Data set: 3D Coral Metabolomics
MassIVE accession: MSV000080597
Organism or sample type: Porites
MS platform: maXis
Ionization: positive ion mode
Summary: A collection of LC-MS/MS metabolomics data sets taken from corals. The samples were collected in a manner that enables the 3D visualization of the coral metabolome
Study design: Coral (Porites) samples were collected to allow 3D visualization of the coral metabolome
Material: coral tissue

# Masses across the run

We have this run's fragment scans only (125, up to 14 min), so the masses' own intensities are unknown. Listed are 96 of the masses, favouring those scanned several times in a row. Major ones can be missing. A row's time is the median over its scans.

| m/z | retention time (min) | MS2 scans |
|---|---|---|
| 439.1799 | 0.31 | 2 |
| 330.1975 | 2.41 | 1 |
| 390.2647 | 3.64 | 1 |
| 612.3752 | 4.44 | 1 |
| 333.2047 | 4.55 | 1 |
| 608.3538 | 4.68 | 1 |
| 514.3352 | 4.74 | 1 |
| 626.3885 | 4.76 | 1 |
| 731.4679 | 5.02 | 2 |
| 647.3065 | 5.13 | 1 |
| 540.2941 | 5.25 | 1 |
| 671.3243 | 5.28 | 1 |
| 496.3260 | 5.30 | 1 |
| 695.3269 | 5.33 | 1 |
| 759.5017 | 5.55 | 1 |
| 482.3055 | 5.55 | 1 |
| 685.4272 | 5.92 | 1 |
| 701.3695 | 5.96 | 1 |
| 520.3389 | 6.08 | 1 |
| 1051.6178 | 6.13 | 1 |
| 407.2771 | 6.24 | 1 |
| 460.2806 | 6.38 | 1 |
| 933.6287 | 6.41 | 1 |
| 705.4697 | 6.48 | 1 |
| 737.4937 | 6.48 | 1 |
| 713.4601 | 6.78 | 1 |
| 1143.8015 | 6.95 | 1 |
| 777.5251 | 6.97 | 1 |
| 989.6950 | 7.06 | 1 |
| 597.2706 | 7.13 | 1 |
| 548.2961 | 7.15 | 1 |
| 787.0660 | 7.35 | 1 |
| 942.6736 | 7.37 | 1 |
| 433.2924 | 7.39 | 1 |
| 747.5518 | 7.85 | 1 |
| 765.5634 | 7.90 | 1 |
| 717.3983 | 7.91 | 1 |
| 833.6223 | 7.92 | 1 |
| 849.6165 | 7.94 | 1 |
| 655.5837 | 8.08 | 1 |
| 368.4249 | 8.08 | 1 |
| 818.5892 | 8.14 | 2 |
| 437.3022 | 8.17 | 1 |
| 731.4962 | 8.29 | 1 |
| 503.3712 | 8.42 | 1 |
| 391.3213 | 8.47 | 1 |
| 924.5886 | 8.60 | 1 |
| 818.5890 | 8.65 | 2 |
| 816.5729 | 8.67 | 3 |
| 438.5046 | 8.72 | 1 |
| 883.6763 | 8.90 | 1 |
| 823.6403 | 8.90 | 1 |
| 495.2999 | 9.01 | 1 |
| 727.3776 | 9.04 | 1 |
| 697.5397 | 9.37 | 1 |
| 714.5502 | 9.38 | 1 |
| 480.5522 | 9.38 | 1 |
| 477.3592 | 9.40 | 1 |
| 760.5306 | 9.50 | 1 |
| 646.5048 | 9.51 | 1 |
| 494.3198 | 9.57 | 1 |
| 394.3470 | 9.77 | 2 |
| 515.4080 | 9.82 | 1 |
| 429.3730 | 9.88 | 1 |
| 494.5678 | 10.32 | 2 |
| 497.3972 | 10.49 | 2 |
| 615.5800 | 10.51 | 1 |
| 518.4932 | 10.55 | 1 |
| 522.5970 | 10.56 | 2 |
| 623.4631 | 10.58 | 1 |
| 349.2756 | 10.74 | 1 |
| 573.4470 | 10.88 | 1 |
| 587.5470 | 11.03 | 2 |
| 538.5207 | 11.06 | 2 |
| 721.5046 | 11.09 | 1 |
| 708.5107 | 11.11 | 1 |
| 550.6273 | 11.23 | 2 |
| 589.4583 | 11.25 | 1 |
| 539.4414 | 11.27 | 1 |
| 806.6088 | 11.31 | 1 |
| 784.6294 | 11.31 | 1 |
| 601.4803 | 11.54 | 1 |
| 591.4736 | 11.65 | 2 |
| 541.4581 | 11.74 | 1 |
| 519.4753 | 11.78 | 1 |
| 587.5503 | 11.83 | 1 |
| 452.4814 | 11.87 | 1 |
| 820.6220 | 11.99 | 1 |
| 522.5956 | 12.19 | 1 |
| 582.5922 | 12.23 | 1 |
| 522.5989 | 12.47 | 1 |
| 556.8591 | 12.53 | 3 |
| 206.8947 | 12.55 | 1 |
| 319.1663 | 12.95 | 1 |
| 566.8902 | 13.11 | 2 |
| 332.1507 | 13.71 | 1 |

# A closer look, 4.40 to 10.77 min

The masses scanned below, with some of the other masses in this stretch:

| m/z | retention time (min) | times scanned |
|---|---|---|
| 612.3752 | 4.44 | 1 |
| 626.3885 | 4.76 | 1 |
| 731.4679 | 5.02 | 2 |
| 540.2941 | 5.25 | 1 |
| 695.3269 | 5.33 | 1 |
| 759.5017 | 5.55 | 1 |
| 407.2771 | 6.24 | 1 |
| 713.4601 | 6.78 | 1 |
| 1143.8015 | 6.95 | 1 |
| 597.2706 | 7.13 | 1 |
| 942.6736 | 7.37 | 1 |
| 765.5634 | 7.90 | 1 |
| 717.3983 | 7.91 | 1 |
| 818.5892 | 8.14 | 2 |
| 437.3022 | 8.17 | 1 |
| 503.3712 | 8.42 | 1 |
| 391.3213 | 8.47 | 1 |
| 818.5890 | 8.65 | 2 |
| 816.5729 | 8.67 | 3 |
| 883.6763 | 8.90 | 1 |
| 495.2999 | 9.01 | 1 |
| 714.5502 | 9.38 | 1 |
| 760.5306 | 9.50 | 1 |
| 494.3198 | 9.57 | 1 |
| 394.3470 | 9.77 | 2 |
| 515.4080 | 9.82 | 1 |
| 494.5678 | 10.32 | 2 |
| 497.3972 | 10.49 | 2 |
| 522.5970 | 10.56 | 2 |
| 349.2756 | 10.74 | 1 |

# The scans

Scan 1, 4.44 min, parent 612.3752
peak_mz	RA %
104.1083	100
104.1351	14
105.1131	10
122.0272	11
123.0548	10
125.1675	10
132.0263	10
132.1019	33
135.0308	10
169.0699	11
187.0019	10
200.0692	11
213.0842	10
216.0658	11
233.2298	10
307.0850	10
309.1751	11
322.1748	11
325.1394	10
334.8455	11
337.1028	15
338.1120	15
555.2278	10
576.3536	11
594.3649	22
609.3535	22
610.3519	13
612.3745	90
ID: Losses from the precursor: H2O to 594.3649, 2 H2O to 576.3536. No formula scored well. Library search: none.

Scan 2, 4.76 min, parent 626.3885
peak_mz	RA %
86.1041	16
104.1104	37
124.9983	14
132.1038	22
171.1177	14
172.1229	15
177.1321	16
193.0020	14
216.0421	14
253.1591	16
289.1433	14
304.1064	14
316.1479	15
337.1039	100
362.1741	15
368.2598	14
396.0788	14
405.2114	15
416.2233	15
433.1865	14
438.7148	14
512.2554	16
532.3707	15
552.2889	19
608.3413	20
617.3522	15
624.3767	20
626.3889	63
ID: Low-mass fragments fit 171.1177 C13H15+. No formula scored well. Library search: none.

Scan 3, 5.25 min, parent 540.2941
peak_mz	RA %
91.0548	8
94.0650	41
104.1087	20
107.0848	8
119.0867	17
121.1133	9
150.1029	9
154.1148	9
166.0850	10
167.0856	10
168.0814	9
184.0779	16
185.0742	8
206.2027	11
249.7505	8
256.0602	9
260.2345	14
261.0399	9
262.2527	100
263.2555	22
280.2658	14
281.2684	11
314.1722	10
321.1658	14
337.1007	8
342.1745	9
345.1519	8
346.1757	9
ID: Low-mass fragments fit 119.0867 C9H11+, 94.0650 C6H8N+, 91.0548 C7H7+. No formula scored well. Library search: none.

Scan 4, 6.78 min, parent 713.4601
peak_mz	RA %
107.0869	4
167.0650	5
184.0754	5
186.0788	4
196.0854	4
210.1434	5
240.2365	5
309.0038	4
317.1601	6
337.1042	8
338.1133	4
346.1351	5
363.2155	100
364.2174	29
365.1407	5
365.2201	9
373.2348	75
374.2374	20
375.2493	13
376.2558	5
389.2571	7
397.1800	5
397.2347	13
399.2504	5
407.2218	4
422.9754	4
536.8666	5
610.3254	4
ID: Ion formula probably C40H66NaO9+. (p = 0.58).
Annotated peaks:
m/z 107.0869 C8H11+
m/z 317.1601 C15H25O7+
m/z 365.1407 C22H21O5+
m/z 375.2493 C21H36NaO4+
m/z 397.1800 C18H30NaO8+

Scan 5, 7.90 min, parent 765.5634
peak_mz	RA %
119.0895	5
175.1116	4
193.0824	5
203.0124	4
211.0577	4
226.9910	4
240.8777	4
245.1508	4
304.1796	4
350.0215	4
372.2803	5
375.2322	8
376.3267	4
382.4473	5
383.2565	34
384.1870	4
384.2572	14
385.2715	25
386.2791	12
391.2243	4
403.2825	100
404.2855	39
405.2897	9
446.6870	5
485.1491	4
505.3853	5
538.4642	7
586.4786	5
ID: Ion formula probably C46H78NaO7+. (p = 0.58).
Annotated peaks:
m/z 175.1116 C12H15O+
m/z 193.0824 C9H14NaO3+
m/z 211.0577 C8H12NaO5+
m/z 245.1508 C14H22NaO2+

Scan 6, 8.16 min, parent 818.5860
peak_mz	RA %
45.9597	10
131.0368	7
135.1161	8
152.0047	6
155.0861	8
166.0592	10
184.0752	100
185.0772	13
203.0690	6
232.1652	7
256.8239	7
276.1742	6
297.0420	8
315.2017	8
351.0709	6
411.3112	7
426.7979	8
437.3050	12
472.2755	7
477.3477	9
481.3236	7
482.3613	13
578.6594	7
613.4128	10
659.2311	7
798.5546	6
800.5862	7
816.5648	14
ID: Likely the lipid PC 36:2;O2 (C44H84NO10P, [M+H]+). (p = 0.75).
Annotated peaks:
m/z 135.1161 C10H15+
m/z 155.0861 C12H11+
m/z 184.0752 C12H10NO+
m/z 411.3112 C24H43O5+
m/z 482.3613 C24H53NO6P+
m/z 800.5862 C44H83NO9P+ (loss of H2O)

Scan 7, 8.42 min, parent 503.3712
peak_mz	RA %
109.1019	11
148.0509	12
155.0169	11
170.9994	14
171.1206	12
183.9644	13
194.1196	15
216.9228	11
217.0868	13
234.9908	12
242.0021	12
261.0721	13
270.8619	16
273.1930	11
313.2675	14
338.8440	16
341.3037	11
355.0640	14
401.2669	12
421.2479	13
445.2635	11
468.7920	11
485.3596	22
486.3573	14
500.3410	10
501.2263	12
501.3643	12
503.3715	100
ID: Ion formula probably C31H51O5+. Much of the strong signal is not assigned to this ion.

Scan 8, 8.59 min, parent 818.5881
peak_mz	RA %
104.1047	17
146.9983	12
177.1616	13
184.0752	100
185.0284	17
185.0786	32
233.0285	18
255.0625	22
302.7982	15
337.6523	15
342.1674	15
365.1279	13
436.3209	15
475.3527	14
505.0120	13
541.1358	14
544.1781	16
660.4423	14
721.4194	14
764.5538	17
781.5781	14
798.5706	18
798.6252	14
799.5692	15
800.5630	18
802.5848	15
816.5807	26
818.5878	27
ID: Ion formula probably C44H85NO10P+.

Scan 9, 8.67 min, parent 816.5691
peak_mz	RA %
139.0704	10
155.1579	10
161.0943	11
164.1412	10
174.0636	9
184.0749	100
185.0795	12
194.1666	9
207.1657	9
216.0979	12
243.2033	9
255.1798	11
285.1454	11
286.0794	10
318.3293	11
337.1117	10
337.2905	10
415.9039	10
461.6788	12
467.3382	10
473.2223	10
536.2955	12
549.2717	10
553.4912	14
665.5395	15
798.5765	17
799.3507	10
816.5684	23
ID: A weak lead: PC 36:3;O2, C44H82NO10P, [M+H]+. A better scan would help confirm this. (p = 0.53).
Annotated peaks:
m/z 184.0749 C12H10NO+
m/z 216.0979 C6H19NO5P+
m/z 285.1454 C11H26O6P+
m/z 337.2905 C25H37+
m/z 467.3382 C27H47O6+
m/z 536.2955 C25H47NO9P+
m/z 665.5395 C40H73O7+
m/z 816.5684 precursor

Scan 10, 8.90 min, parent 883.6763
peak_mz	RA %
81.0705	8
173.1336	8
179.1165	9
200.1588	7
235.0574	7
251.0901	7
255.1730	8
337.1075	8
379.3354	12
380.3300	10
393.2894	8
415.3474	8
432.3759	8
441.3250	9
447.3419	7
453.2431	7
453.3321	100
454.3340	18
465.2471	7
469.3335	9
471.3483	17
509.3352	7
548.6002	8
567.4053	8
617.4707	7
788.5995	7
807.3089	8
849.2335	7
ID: Low-mass fragments fit 173.1336 C13H17+, 81.0705 C6H9+. No formula scored well. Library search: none.

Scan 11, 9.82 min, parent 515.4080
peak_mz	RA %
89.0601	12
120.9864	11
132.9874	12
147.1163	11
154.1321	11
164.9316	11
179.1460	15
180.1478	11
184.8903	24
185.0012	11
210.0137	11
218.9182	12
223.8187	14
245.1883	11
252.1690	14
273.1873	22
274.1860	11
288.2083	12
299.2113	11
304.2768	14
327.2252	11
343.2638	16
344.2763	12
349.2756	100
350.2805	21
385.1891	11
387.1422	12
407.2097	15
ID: Ion formula probably C33H55O4+. Much of the strong signal is not assigned to this ion.

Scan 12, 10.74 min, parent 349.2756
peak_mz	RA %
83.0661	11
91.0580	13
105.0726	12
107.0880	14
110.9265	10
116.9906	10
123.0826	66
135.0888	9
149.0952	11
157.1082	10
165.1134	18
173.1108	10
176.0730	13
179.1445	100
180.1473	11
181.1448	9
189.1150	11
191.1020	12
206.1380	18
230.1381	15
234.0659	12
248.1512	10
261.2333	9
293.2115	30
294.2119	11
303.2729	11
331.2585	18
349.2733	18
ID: Losses from the precursor: C4H8 to 293.2115. No formula scored well. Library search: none.

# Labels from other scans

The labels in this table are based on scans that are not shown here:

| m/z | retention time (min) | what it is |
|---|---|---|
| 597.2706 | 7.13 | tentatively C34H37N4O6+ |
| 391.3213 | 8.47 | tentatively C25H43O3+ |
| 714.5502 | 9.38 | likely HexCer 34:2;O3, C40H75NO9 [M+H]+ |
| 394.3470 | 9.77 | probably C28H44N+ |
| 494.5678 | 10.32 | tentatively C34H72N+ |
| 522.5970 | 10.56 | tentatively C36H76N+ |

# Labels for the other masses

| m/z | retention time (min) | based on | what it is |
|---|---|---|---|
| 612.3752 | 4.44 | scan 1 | unknown |
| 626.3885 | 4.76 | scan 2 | unknown |
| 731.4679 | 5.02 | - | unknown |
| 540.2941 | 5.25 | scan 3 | unknown |
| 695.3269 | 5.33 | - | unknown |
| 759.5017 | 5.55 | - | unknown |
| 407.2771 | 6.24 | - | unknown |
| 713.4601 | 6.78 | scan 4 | tentatively C40H66NaO9+ |
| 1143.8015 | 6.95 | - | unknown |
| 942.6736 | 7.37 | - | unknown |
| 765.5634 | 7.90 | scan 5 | tentatively C46H78NaO7+ |
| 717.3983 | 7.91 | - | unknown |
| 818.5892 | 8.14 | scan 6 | likely PC 36:2;O2, C44H84NO10P [M+H]+ |
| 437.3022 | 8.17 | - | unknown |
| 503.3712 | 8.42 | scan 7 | tentatively C31H51O5+ (the spectrum may be mixed) |
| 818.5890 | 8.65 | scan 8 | tentatively C44H85NO10P+ |
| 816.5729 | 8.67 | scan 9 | tentatively PC 36:3;O2, C44H82NO10P [M+H]+ |
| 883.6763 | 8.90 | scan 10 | unknown |
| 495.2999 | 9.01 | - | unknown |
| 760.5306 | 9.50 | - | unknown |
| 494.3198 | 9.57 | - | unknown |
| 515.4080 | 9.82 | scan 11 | tentatively C33H55O4+ (the spectrum may be mixed) |
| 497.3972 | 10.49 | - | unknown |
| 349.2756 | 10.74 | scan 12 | unknown |